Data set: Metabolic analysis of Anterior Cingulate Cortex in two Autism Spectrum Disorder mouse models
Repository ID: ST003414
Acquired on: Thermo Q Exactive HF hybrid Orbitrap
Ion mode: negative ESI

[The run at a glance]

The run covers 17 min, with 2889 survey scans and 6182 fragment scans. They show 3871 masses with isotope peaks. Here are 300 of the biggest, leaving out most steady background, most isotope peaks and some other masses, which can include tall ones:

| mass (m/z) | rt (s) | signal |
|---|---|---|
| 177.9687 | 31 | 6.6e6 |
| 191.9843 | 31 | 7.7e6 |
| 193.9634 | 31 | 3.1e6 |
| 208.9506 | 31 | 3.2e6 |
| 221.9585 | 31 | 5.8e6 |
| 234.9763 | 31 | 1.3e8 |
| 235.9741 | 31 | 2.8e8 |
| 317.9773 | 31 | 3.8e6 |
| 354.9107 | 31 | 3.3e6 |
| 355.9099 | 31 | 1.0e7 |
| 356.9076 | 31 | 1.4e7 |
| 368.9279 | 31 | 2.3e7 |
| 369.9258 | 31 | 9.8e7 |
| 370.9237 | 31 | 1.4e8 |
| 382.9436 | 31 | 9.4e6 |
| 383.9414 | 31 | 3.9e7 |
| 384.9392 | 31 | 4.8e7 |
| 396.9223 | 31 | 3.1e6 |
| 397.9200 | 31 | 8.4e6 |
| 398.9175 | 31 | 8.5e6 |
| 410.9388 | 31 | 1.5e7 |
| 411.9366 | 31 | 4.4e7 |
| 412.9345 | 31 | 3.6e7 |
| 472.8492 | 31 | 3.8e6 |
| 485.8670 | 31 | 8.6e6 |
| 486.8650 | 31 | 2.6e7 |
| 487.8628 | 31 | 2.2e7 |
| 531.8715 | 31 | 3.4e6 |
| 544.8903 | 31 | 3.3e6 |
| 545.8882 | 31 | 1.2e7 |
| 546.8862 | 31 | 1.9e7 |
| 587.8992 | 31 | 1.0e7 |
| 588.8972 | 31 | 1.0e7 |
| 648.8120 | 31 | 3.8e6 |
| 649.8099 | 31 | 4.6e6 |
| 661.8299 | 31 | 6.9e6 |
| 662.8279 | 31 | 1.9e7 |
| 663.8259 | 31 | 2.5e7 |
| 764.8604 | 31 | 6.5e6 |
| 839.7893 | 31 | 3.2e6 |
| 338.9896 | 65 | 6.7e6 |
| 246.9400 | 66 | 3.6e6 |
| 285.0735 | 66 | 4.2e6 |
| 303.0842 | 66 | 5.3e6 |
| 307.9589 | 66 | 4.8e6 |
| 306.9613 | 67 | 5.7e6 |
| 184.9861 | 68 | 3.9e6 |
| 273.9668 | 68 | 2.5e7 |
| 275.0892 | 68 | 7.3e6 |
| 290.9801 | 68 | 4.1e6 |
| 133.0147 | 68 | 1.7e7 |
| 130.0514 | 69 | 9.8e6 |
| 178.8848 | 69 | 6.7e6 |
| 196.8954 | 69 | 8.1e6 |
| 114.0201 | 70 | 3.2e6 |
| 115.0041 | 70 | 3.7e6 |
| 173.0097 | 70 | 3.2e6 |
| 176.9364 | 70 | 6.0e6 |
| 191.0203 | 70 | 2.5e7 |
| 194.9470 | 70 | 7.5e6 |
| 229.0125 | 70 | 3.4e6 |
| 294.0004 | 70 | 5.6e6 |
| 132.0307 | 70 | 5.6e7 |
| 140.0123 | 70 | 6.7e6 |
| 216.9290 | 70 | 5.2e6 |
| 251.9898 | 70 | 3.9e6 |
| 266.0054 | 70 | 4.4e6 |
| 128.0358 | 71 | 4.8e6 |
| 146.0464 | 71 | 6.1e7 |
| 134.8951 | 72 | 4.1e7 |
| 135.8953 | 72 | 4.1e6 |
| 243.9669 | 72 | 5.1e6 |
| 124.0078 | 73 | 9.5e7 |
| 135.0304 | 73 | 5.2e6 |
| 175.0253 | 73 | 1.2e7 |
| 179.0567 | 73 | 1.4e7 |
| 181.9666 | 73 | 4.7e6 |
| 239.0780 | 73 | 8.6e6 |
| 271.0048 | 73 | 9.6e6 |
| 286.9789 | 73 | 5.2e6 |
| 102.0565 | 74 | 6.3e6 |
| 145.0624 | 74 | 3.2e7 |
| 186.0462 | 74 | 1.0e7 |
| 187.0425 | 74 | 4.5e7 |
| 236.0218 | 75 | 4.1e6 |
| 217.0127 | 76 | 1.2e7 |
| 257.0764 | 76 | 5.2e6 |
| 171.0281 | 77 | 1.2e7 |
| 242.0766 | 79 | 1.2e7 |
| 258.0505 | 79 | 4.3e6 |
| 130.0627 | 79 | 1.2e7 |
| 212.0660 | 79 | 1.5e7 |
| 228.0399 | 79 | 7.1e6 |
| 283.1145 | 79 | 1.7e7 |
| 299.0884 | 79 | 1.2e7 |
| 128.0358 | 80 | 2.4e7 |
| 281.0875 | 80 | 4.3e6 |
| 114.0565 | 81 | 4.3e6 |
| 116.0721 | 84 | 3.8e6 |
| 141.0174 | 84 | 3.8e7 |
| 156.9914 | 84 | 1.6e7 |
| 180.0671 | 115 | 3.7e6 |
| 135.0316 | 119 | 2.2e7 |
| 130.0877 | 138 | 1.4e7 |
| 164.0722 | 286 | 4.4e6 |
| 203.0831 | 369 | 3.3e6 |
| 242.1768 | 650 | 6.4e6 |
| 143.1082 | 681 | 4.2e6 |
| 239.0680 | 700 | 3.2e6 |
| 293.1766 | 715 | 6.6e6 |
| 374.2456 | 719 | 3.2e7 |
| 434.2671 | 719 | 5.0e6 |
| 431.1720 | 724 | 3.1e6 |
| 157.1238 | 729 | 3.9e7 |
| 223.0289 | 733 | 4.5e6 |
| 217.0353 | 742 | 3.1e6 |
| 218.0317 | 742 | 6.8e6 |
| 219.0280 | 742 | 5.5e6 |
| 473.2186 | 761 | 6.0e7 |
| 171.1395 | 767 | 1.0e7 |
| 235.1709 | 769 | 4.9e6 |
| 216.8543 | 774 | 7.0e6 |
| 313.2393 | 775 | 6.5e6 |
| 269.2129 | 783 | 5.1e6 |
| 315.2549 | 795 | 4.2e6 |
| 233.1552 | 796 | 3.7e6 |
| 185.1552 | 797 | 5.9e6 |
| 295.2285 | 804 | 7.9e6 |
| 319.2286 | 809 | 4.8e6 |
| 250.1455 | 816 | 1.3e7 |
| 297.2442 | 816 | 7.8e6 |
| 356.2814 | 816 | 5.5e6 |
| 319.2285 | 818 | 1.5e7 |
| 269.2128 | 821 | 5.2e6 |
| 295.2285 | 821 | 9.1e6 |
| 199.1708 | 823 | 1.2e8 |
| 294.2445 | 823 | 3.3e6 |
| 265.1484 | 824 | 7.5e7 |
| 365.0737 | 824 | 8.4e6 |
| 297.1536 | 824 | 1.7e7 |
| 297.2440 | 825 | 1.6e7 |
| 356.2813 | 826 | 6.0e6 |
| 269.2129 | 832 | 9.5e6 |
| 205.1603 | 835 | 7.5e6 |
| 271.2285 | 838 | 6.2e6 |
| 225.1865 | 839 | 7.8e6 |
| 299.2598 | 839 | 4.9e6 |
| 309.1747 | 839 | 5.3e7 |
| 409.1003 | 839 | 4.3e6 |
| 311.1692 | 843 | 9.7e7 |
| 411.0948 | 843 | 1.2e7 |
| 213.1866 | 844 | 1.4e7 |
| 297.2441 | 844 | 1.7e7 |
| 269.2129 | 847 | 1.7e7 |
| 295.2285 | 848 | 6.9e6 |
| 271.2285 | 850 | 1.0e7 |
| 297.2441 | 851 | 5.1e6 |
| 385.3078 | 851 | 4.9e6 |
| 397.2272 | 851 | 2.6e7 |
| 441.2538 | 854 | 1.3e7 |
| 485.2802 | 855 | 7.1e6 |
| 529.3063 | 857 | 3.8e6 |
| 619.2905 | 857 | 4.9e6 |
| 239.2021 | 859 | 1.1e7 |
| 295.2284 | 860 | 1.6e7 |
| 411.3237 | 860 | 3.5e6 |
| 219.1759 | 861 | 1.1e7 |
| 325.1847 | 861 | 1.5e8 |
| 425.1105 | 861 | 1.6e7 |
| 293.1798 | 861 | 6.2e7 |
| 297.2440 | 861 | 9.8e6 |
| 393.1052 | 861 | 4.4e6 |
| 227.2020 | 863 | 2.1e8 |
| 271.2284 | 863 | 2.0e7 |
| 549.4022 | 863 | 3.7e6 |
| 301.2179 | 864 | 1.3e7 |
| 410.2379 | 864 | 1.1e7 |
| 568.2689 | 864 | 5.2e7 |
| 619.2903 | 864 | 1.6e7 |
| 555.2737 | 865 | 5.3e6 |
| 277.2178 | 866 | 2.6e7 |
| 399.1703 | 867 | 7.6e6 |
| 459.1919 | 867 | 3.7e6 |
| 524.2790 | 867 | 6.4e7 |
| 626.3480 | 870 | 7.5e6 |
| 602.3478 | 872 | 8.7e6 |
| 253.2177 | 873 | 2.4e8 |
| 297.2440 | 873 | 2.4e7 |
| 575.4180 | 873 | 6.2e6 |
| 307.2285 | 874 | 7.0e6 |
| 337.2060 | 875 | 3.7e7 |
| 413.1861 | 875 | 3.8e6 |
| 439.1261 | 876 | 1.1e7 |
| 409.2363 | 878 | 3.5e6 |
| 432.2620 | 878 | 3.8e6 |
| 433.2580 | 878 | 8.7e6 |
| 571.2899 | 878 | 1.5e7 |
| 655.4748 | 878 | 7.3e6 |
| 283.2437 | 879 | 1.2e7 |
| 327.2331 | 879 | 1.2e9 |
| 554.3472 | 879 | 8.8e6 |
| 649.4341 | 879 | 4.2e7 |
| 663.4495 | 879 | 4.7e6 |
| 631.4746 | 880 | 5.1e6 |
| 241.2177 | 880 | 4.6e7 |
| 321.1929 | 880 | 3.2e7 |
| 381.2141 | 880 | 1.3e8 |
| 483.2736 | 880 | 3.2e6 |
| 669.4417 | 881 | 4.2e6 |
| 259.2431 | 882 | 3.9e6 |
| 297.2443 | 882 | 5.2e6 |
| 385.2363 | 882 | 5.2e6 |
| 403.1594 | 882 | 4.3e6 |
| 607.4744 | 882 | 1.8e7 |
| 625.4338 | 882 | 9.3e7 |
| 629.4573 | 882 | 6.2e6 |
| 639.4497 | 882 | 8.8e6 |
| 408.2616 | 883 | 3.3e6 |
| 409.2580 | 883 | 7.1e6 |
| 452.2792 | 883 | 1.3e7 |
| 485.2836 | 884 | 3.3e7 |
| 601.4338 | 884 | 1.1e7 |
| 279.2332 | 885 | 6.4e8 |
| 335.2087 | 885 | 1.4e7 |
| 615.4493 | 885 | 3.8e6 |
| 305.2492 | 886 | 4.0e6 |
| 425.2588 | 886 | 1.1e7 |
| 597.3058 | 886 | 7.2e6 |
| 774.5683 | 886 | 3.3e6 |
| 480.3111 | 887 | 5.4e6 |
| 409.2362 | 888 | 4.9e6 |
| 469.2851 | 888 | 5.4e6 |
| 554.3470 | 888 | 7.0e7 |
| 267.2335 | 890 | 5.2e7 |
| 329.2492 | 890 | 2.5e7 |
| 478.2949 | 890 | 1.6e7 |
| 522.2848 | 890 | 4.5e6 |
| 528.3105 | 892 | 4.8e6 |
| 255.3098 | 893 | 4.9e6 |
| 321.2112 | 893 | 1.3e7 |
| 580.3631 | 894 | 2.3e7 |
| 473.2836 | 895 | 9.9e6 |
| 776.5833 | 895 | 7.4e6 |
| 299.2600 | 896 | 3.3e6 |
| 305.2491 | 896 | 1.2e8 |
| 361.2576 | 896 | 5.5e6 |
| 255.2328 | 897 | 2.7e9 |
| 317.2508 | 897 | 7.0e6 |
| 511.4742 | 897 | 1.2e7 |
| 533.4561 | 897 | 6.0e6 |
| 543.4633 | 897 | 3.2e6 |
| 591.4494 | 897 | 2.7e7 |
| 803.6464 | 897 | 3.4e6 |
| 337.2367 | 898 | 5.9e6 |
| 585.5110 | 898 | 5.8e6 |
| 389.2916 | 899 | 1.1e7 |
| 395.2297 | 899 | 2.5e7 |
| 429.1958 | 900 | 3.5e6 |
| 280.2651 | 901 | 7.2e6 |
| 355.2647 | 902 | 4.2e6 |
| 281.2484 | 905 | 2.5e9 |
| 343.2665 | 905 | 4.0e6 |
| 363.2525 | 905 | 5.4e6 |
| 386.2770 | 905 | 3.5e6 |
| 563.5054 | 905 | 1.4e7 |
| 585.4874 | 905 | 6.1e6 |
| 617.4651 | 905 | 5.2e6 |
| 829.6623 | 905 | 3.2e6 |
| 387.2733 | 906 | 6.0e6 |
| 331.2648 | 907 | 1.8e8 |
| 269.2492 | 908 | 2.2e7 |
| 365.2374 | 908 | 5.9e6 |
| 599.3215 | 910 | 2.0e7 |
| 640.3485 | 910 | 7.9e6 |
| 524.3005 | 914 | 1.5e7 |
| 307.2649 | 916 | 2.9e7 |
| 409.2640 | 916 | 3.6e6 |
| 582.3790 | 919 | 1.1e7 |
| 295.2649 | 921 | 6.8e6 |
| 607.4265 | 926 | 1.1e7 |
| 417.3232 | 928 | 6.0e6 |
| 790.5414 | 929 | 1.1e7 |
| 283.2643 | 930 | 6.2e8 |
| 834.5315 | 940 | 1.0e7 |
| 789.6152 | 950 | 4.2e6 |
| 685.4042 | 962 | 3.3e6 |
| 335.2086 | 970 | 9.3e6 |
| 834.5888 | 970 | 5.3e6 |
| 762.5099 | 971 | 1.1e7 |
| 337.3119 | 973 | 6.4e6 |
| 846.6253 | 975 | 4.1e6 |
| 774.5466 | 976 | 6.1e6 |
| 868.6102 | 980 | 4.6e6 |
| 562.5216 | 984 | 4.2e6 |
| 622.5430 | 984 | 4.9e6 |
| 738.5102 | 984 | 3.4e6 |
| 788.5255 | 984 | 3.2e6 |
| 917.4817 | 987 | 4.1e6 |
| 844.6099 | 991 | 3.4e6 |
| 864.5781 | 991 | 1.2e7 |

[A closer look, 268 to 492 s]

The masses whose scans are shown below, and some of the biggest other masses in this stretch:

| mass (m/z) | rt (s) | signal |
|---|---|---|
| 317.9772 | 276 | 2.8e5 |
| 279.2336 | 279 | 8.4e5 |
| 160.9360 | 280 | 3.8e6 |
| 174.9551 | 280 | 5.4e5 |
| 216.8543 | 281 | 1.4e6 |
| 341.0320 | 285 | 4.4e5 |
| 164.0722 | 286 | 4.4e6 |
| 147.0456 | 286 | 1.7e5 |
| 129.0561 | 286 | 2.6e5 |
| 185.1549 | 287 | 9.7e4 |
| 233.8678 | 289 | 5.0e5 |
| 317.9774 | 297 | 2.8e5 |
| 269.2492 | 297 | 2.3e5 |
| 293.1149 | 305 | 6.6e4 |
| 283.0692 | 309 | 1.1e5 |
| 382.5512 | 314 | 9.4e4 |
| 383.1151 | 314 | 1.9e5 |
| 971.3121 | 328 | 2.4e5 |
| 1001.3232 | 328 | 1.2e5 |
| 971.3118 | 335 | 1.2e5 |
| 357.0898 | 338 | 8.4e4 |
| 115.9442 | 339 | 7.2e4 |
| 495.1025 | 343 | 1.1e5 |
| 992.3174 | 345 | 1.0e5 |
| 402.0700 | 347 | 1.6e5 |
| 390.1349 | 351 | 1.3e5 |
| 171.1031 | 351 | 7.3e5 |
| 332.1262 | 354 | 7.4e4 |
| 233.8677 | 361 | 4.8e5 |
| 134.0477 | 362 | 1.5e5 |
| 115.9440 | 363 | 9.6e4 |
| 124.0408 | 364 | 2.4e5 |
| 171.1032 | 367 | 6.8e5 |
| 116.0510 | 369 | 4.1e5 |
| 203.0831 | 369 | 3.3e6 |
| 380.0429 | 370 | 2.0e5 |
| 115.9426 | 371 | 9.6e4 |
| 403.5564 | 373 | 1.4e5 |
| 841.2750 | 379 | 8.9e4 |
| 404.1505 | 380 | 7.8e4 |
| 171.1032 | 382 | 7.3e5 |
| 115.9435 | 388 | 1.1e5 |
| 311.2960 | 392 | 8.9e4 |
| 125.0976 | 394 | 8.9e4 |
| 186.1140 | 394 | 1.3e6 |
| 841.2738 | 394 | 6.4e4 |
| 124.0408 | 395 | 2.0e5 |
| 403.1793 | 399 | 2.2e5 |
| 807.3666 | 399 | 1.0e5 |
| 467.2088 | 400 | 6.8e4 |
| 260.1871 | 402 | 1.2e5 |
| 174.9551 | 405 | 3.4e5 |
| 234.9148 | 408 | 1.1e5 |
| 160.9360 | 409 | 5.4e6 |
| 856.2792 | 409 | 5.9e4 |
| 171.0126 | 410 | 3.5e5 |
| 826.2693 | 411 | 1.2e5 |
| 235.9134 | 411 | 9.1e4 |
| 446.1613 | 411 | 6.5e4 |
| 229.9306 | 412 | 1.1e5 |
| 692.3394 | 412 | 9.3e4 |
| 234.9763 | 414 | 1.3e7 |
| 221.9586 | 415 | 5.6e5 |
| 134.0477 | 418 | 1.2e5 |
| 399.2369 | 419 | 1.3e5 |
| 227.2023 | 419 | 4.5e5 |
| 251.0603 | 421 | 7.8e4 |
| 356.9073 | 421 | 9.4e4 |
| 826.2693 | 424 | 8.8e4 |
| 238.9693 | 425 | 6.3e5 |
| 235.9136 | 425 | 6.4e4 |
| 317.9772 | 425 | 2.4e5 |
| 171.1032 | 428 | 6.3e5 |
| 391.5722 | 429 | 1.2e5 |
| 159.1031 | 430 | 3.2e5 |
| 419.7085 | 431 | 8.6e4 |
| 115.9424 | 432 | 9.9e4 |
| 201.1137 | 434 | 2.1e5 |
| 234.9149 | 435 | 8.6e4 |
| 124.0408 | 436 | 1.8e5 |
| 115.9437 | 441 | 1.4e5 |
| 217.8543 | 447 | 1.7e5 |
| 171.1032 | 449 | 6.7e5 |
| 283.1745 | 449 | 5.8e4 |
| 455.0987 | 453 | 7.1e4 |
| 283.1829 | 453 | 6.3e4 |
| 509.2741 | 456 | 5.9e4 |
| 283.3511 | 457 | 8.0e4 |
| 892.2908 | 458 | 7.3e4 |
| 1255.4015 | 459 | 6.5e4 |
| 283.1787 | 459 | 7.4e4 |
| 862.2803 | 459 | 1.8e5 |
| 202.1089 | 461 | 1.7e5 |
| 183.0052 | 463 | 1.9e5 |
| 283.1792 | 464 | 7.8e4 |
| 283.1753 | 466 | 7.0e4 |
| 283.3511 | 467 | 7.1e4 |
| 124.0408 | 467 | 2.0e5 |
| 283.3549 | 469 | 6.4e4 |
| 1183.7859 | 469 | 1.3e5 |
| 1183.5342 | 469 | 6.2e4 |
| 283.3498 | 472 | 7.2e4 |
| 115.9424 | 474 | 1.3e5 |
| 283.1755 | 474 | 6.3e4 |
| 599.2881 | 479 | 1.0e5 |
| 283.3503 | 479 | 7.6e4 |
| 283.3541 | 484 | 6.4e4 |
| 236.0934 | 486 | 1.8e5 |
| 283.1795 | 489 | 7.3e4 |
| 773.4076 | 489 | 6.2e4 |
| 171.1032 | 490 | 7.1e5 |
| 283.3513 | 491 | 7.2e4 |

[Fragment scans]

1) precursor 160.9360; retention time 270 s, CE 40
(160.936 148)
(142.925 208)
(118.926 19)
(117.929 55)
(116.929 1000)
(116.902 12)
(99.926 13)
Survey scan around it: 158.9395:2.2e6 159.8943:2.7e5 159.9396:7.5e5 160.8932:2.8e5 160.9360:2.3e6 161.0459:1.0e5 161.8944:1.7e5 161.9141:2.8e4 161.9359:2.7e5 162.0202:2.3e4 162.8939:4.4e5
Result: Likely inorganic or metal-containing ion. (p = 0.80)

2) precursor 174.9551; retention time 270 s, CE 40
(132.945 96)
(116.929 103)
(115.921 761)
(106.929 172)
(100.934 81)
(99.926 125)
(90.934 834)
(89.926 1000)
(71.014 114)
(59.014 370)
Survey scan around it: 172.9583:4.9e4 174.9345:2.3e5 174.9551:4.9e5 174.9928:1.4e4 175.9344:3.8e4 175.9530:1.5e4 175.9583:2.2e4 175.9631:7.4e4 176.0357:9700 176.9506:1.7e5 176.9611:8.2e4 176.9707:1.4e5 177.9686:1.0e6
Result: Likely inorganic or metal-containing ion. (p = 0.80)

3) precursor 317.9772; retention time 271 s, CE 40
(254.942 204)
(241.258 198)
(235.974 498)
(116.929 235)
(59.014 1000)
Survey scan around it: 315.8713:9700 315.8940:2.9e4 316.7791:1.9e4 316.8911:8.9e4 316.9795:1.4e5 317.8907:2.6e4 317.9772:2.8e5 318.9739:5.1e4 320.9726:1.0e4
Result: Reads as salt cluster ion (C6H11NO8PNaK-). This scan alone may not settle the call. (p = 0.81)

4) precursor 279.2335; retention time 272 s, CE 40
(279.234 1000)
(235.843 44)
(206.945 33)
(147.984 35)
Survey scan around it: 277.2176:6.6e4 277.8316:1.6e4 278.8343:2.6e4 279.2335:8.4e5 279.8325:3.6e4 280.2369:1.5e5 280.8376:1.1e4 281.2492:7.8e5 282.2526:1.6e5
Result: Ion formula probably C18H31O2-.

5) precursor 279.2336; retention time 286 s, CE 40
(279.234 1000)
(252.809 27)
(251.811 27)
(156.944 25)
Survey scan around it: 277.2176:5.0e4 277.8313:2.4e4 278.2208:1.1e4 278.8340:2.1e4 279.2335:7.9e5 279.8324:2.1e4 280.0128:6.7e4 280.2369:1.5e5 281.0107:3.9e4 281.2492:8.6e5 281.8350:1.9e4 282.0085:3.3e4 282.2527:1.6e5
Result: Ion formula probably C18H31O2-.

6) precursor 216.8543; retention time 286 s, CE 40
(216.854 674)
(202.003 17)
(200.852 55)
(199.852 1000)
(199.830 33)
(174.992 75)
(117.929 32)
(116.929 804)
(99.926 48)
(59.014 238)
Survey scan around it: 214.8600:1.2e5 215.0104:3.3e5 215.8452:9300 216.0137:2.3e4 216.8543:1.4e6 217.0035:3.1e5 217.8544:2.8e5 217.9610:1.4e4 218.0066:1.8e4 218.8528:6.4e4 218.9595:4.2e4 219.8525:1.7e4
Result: Likely inorganic or metal-containing ion. (p = 0.80)

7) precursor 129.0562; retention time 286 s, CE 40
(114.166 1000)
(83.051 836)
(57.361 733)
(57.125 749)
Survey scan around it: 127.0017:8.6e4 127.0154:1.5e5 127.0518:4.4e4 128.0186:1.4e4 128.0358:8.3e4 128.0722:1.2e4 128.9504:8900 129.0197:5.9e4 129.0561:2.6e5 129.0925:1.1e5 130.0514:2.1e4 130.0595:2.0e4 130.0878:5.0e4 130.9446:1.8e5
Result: Ion formula C6H9O3-; adduct and structure open. This scan alone may not settle the call. Much of the strong signal is not assigned to this ion.

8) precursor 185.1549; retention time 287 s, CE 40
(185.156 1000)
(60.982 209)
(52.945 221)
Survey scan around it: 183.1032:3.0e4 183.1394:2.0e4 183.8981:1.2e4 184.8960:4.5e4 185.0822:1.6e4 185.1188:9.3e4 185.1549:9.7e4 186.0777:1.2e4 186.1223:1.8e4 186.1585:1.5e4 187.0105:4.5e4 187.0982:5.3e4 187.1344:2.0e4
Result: Ion formula C11H21O2-; adduct and structure open. This scan alone may not settle the call. The spectrum may be mixed.

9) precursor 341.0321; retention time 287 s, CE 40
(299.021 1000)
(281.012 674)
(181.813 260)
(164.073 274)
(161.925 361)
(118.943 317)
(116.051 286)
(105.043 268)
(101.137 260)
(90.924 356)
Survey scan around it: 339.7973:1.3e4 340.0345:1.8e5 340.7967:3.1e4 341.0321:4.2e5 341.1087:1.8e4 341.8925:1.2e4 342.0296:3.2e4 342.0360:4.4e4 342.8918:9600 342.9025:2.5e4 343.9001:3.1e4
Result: Losses from the precursor: C2H2O to 299.021, C2H4O2 to 281.012. No confident formula. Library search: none.

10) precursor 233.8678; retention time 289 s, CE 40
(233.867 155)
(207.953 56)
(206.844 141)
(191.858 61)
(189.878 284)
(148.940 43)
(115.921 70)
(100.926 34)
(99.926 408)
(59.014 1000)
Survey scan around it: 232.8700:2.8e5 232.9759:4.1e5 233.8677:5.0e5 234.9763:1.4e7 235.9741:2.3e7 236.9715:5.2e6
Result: Likely inorganic or metal-containing ion. (p = 0.80)

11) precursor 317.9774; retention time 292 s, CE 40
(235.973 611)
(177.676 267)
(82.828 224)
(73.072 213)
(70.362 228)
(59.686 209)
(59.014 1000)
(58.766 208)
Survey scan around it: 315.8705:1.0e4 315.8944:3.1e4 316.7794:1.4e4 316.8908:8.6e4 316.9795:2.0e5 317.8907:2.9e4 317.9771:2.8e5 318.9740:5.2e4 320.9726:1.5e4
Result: Reads as salt cluster ion (C6H11NO8PNaK-). (p = 0.85)

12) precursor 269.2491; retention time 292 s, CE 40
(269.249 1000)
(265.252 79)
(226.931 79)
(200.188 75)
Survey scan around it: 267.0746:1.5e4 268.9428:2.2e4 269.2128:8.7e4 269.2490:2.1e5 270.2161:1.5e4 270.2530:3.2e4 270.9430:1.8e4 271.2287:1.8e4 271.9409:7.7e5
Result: Ion formula C17H33O2-; adduct and structure open.

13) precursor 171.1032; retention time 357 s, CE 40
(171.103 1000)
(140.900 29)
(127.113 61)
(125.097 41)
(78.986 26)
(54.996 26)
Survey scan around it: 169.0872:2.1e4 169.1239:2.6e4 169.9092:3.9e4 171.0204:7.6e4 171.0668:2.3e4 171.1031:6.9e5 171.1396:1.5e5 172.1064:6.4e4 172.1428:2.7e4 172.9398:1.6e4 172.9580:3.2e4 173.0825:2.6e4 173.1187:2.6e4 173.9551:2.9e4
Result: Ion formula C9H15O3-; adduct and structure open. (p = 0.99).
Peaks: 171.103 = precursor | 127.113 = C8H15O- | 125.097 = C8H13O-

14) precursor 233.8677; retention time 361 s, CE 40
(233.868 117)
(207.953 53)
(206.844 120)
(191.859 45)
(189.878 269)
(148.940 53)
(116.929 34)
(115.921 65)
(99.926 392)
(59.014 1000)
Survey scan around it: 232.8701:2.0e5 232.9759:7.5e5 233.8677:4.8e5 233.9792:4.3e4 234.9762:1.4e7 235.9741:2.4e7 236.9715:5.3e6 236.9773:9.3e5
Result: Likely inorganic or metal-containing ion. (p = 0.80)

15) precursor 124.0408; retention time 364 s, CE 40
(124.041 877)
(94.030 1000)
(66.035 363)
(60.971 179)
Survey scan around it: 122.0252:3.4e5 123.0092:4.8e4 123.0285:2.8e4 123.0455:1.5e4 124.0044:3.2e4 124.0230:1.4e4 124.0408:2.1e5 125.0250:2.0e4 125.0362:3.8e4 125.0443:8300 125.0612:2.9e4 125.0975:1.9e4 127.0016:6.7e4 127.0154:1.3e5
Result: Likely formula C6H7NO2 ([M-H]-, ion C6H6NO2-). (p = 0.99).
Structure candidates for C6H7NO2 [M-H]-, most likely first: 5-(hydroxymethyl)-1H-pyrrole-2-carbaldehyde, O=Cc1ccc(CO)[nH]1, p=0.11 | 4-(hydroxymethyl)-1H-pyrrole-2-carbaldehyde, O=Cc1cc(CO)c[nH]1, p=0.09 | not listed, p=0.80
Peaks: 124.041 = precursor | 94.030 = C5H4NO- | 66.035 = C4H4N-

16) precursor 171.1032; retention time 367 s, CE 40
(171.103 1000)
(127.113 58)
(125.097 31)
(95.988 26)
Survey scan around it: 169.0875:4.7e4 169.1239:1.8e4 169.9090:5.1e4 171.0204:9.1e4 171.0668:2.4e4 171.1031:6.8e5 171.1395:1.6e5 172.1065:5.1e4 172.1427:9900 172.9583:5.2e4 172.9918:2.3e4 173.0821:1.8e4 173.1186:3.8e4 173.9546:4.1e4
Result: Ion formula C9H15O3-; adduct and structure open. (p = 0.99).
Peaks: 171.103 = precursor | 127.113 = C8H15O- | 125.097 = C8H13O-

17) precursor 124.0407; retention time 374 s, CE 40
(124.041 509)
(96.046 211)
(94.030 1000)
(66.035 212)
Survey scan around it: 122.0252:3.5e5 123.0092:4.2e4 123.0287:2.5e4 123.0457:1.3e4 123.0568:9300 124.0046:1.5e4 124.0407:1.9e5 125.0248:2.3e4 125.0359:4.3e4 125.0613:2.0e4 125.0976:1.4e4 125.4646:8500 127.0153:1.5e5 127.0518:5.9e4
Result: Likely formula C6H7NO2 ([M-H]-, ion C6H6NO2-). (p = 1.00). Class: Organooxygen compounds.
Structure candidates for C6H7NO2 [M-H]-, most likely first: 5-(hydroxymethyl)-1H-pyrrole-2-carbaldehyde, O=Cc1ccc(CO)[nH]1, p=0.24 | 4-(hydroxymethyl)-1H-pyrrole-2-carbaldehyde, O=Cc1cc(CO)c[nH]1, p=0.13 | 3-(hydroxymethyl)-1H-pyrrole-2-carbaldehyde, O=Cc1[nH]ccc1CO, p=0.09 | not listed, p=0.54
Peaks: 124.041 = precursor | 96.046 = C5H6NO- | 94.030 = C5H4NO- | 66.035 = C4H4N-

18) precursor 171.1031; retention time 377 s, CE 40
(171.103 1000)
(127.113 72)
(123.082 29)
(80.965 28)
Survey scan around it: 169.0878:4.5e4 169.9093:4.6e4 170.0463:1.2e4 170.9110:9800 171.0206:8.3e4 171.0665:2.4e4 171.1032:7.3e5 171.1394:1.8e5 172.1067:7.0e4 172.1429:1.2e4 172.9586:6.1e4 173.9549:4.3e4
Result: Ion formula C9H15O3-; adduct and structure open. (p = 0.98).
Peaks: 171.103 = precursor | 127.113 = C8H15O- | 123.082 = C8H11O-

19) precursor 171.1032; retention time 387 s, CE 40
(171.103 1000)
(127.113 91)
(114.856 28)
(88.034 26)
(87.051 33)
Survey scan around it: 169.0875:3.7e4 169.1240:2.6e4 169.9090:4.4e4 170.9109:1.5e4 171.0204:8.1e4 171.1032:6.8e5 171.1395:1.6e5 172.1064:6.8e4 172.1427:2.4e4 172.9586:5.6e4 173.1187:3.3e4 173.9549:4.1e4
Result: Ion formula C9H15O3-; adduct and structure open. (p = 0.97).
Peaks: 171.103 = precursor | 127.113 = C8H15O-

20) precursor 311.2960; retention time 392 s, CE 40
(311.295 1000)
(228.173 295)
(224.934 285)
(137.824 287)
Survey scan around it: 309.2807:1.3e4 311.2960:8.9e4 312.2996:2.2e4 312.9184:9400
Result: Ion formula probably C20H39O2-.

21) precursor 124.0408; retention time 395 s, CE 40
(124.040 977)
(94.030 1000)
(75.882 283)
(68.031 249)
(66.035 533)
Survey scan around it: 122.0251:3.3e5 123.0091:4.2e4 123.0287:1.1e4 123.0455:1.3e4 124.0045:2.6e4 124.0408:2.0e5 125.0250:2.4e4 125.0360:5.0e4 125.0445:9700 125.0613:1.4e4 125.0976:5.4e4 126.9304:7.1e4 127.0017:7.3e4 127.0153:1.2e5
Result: Likely formula C6H7NO2 ([M-H]-, ion C6H6NO2-). (p = 0.91).
Structure candidates for C6H7NO2 [M-H]-, most likely first: 5-(hydroxymethyl)-1H-pyrrole-2-carbaldehyde, O=Cc1ccc(CO)[nH]1, p=0.12 | 3-Hydroxypyridine-2-methanol, OCc1ncccc1O, p=0.04 | not listed, p=0.84
Peaks: 124.040 = precursor | 94.030 = C5H4NO- | 66.035 = C4H4N-

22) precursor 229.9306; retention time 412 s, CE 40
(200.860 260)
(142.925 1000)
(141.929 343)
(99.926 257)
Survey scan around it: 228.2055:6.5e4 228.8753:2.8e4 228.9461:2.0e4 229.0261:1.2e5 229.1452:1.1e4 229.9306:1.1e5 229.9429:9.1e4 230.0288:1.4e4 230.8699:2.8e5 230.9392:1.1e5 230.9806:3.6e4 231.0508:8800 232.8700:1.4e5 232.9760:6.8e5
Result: Likely inorganic or metal-containing ion. (p = 0.80)

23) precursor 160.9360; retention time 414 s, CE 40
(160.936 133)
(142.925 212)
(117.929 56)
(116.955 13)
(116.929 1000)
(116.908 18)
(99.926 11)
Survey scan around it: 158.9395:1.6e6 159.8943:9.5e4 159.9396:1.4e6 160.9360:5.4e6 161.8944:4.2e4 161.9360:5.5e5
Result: Likely inorganic or metal-containing ion. (p = 0.80)

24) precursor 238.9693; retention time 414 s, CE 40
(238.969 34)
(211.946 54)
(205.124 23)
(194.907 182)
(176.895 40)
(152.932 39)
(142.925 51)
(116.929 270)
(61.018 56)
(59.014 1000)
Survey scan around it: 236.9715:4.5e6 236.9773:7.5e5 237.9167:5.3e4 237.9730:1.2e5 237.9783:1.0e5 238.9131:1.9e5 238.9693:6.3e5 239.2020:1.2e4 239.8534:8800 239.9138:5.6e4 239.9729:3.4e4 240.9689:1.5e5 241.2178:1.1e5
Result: Candidate ion formulas, none certain: C6H7O6S2- 0.45. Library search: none.

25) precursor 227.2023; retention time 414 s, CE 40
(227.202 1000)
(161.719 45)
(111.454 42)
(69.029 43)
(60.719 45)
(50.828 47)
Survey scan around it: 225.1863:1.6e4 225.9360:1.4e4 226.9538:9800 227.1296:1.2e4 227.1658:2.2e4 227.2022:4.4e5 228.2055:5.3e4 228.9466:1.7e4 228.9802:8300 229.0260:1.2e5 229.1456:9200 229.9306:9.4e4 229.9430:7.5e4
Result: Ion formula probably C14H27O2-. This scan alone may not settle the call.

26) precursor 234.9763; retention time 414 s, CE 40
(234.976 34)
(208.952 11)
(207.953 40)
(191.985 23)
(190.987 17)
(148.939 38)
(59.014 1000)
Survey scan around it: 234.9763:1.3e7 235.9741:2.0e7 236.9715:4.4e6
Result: Candidate ion formulas, none certain: C6H4ClN2O6- 0.11. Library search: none.

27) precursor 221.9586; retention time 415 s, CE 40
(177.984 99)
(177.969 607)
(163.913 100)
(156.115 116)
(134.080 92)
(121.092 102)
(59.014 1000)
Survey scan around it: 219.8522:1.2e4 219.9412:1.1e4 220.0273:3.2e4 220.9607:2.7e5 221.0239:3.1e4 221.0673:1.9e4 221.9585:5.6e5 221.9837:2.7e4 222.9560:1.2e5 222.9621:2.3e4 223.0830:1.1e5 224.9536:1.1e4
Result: Losses from the precursor: CO2 to 177.969. No confident formula. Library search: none.

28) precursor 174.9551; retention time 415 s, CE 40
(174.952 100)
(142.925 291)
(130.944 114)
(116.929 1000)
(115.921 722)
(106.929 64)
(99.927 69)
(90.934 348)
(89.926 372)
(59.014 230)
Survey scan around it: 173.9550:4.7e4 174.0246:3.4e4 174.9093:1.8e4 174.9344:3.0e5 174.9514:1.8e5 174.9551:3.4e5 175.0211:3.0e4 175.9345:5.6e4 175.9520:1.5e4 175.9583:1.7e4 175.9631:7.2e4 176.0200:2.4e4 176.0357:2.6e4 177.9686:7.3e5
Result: Likely inorganic or metal-containing ion. (p = 0.80) The spectrum may be mixed.

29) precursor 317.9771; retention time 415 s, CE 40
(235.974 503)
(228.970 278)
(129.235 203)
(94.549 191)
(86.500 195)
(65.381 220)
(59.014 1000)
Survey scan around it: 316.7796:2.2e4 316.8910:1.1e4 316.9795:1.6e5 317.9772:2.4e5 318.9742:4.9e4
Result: Reads as salt cluster ion (C6H11NO8PNaK-). This scan alone may not settle the call. (p = 0.93)

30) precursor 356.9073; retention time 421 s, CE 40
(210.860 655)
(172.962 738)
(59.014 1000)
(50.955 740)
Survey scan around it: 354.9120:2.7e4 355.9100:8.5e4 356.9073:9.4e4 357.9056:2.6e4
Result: Likely inorganic or metal-containing ion. (p = 0.65)

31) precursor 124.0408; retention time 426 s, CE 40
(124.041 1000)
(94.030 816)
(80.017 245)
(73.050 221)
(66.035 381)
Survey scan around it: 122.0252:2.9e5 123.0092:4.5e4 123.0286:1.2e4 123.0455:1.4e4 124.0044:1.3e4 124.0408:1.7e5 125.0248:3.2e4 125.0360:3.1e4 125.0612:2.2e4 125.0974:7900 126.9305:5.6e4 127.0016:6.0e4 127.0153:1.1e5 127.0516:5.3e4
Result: Likely formula C6H7NO2 ([M-H]-, ion C6H6NO2-). (p = 0.92).
Structure candidates for C6H7NO2 [M-H]-, most likely first: 5-(hydroxymethyl)-1H-pyrrole-2-carbaldehyde, O=Cc1ccc(CO)[nH]1, p=0.12 | 3-Hydroxypyridine-2-methanol, OCc1ncccc1O, p=0.04 | not listed, p=0.84
Peaks: 124.041 = precursor | 94.030 = C5H4NO- | 66.035 = C4H4N-

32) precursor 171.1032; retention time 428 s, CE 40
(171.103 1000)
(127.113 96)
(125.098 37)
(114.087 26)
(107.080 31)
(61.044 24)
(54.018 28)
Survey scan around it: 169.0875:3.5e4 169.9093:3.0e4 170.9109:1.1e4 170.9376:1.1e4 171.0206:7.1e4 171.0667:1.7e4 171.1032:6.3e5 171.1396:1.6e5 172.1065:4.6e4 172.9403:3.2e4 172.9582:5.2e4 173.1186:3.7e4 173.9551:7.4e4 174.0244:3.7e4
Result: Ion formula C9H15O3-; adduct and structure open. (p = 0.97).
Peaks: 171.103 = precursor | 127.113 = C8H15O- | 125.098 = C8H13O-

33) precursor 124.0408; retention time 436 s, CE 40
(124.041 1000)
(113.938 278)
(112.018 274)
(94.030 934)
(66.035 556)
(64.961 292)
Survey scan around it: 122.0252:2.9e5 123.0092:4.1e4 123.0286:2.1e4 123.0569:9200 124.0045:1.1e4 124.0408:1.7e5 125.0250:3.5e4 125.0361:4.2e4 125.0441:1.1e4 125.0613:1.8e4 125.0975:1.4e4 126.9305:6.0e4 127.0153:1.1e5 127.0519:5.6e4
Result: Likely formula C6H7NO2 ([M-H]-, ion C6H6NO2-). (p = 0.90).
Structure candidates for C6H7NO2 [M-H]-, most likely first: 5-(hydroxymethyl)-1H-pyrrole-2-carbaldehyde, O=Cc1ccc(CO)[nH]1, p=0.24 | 3-Hydroxypyridine-2-methanol, OCc1ncccc1O, p=0.05 | not listed, p=0.71
Peaks: 124.041 = precursor | 94.030 = C5H4NO- | 66.035 = C4H4N-

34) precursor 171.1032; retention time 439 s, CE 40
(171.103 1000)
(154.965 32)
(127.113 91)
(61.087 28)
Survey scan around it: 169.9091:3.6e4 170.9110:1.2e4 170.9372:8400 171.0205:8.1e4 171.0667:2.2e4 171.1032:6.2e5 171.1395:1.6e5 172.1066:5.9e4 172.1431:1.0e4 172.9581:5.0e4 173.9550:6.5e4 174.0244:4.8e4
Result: Ion formula C9H15O3-; adduct and structure open. (p = 0.97).
Peaks: 171.103 = precursor | 127.113 = C8H15O-

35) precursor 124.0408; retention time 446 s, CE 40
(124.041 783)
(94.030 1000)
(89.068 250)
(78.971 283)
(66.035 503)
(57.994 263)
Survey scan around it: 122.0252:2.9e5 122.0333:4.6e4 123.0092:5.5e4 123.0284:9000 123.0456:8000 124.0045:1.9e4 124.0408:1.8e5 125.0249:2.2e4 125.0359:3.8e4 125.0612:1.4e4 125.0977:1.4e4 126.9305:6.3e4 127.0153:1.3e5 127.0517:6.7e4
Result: Likely formula C6H7NO2 ([M-H]-, ion C6H6NO2-). (p = 0.97).
Structure candidates for C6H7NO2 [M-H]-, most likely first: 5-(hydroxymethyl)-1H-pyrrole-2-carbaldehyde, O=Cc1ccc(CO)[nH]1, p=0.14 | 4-(hydroxymethyl)-1H-pyrrole-2-carbaldehyde, O=Cc1cc(CO)c[nH]1, p=0.14 | 3-(hydroxymethyl)-1H-pyrrole-2-carbaldehyde, O=Cc1[nH]ccc1CO, p=0.05 | not listed, p=0.67
Peaks: 124.041 = precursor | 94.030 = C5H4NO- | 66.035 = C4H4N- | 57.994 = CNO2-

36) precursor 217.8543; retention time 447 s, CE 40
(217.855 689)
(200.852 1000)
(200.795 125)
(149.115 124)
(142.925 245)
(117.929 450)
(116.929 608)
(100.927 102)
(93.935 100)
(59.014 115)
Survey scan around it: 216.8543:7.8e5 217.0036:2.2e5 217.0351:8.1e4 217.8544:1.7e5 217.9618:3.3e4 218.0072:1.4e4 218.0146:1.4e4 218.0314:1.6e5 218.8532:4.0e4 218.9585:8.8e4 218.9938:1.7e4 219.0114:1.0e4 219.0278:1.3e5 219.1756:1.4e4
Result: Likely inorganic or metal-containing ion. (p = 0.80) The spectrum may be mixed.

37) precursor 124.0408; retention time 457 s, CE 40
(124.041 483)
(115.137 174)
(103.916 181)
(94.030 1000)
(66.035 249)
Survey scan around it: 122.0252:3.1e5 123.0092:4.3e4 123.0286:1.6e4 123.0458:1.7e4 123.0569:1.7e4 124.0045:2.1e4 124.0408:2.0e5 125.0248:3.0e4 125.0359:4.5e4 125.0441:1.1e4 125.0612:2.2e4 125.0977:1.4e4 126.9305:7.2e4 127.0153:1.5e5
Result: Likely formula C6H7NO2 ([M-H]-, ion C6H6NO2-). (p = 0.99). Class: Organooxygen compounds.
Structure candidates for C6H7NO2 [M-H]-, most likely first: 5-(hydroxymethyl)-1H-pyrrole-2-carbaldehyde, O=Cc1ccc(CO)[nH]1, p=0.16 | 4-(hydroxymethyl)-1H-pyrrole-2-carbaldehyde, O=Cc1cc(CO)c[nH]1, p=0.15 | 3-(hydroxymethyl)-1H-pyrrole-2-carbaldehyde, O=Cc1[nH]ccc1CO, p=0.05 | 4-(hydroxymethyl)-1H-pyrrole-3-carbaldehyde, O=Cc1c[nH]cc1CO, p=0.03 | not listed, p=0.61
Peaks: 124.041 = precursor | 94.030 = C5H4NO- | 66.035 = C4H4N-

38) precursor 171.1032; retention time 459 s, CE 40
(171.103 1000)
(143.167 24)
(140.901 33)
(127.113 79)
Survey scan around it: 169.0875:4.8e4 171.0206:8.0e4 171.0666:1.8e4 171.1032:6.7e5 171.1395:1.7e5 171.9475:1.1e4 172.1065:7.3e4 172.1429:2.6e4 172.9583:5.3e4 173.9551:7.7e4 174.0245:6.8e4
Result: Ion formula C9H15O3-; adduct and structure open. (p = 0.97).
Peaks: 171.103 = precursor | 127.113 = C8H15O-

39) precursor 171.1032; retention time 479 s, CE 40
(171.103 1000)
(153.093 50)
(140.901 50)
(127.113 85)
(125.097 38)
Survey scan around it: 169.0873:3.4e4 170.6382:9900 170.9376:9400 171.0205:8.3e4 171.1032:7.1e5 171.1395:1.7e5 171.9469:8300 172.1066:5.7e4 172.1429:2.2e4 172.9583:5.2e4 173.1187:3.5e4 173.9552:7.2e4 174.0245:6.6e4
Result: Ion formula C9H15O3-; adduct and structure open. (p = 1.00).
Peaks: 171.103 = precursor | 153.093 = C9H13O2- | 127.113 = C8H15O- | 125.097 = C8H13O-

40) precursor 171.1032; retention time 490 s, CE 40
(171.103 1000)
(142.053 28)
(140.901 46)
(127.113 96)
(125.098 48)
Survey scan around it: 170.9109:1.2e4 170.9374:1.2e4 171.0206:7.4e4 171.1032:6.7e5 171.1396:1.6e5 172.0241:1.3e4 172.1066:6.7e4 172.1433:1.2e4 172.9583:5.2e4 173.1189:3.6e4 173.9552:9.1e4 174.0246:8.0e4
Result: Ion formula C9H15O3-; adduct and structure open. (p = 0.99).
Peaks: 171.103 = precursor | 127.113 = C8H15O- | 125.098 = C8H13O-

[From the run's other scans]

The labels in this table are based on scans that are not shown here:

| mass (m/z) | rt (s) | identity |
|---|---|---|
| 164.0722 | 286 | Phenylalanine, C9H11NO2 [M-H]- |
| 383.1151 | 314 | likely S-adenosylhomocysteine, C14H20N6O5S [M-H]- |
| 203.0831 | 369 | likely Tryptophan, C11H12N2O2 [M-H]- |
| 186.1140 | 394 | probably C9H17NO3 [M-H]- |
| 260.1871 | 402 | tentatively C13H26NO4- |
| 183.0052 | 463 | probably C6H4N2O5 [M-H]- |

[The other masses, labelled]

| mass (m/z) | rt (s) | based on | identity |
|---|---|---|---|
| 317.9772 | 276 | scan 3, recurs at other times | probably a salt cluster ion (perhaps background, or a peak's tail) |
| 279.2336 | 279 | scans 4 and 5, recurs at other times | tentatively C18H31O2- (perhaps background, or a peak's tail) |
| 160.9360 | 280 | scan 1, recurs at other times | probably an inorganic or metal-containing ion (perhaps background, or a peak's tail) |
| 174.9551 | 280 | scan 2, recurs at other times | probably an inorganic or metal-containing ion (perhaps background, or a peak's tail) |
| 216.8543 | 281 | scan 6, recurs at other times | probably an inorganic or metal-containing ion (perhaps background, or a peak's tail) |
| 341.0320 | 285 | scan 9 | no label |
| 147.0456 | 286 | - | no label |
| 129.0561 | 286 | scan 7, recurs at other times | probably C6H9O3- (the spectrum may be mixed) (perhaps background, or a peak's tail) |
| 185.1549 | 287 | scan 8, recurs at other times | probably C11H21O2- (the spectrum may be mixed) (perhaps background, or a peak's tail) |
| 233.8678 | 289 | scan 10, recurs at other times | probably an inorganic or metal-containing ion (perhaps background, or a peak's tail) |
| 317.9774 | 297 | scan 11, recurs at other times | probably a salt cluster ion (perhaps background, or a peak's tail) |
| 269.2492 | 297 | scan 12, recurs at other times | probably C17H33O2- (perhaps background, or a peak's tail) |
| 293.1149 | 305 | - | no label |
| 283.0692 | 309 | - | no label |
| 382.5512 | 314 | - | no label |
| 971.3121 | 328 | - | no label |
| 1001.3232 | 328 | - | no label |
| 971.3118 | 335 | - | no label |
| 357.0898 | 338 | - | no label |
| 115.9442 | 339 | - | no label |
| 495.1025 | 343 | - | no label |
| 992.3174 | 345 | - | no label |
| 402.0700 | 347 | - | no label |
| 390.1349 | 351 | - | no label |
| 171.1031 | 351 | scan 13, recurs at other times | C9H15O3- (perhaps background, or a peak's tail) |
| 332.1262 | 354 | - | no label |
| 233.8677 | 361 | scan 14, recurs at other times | probably an inorganic or metal-containing ion (perhaps background, or a peak's tail) |
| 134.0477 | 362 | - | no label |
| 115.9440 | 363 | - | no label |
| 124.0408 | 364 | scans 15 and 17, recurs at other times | probably C6H7NO2 [M-H]- (perhaps background, or a peak's tail) |
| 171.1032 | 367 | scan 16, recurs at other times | C9H15O3- (perhaps background, or a peak's tail) |
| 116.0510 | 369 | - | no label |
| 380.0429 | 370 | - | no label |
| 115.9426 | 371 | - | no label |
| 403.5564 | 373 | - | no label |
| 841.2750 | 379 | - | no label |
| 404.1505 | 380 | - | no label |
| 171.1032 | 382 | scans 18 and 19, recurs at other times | C9H15O3- (perhaps background, or a peak's tail) |
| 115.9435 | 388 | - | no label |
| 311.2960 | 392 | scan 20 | tentatively C20H39O2- |
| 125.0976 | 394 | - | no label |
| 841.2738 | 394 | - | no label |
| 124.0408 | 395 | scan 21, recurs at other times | probably C6H7NO2 [M-H]- (perhaps background, or a peak's tail) |
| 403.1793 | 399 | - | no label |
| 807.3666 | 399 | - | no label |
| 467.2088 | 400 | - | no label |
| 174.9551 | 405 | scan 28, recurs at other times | probably an inorganic or metal-containing ion (perhaps background, or a peak's tail) |
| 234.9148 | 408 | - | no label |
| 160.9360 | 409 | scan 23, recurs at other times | probably an inorganic or metal-containing ion (perhaps background, or a peak's tail) |
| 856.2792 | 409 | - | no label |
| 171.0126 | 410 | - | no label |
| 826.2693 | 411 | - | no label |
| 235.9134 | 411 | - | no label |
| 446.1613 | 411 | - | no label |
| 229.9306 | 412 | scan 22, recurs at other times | probably an inorganic or metal-containing ion (perhaps background, or a peak's tail) |
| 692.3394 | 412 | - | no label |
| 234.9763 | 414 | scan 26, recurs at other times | no label (perhaps background, or a peak's tail) |
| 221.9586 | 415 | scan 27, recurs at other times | no label (perhaps background, or a peak's tail) |
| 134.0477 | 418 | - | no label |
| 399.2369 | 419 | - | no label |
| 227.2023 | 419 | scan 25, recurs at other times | tentatively C14H27O2- (perhaps background, or a peak's tail) |
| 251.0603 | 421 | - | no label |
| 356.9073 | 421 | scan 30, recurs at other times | probably an inorganic or metal-containing ion (perhaps background, or a peak's tail) |
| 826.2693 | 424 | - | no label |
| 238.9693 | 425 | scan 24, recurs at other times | no label (perhaps background, or a peak's tail) |
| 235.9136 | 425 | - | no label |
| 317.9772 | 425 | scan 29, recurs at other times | probably a salt cluster ion (perhaps background, or a peak's tail) |
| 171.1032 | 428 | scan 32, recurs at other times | C9H15O3- (perhaps background, or a peak's tail) |
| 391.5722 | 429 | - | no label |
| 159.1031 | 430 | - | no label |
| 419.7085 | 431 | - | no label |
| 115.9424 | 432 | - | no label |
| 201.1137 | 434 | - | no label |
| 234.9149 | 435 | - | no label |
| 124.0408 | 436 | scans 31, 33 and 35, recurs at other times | probably C6H7NO2 [M-H]- (perhaps background, or a peak's tail) |
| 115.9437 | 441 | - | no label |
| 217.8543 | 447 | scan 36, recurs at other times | probably an inorganic or metal-containing ion (perhaps background, or a peak's tail) |
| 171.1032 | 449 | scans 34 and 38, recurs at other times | C9H15O3- (perhaps background, or a peak's tail) |
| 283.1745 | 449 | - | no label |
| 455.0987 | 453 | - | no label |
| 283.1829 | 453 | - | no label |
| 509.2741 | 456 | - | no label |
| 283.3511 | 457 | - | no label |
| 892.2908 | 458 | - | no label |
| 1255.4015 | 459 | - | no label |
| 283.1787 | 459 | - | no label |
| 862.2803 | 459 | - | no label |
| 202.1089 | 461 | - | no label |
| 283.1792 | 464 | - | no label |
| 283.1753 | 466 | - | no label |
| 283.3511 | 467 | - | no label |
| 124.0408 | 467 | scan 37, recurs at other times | probably C6H7NO2 [M-H]- (perhaps background, or a peak's tail) |
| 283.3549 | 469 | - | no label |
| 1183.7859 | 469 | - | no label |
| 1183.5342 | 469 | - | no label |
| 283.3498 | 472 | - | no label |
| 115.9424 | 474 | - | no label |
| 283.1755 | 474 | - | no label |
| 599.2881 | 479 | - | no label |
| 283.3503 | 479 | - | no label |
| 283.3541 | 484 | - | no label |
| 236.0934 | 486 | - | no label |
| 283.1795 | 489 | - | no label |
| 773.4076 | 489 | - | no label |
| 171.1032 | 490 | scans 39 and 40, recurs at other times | C9H15O3- (perhaps background, or a peak's tail) |
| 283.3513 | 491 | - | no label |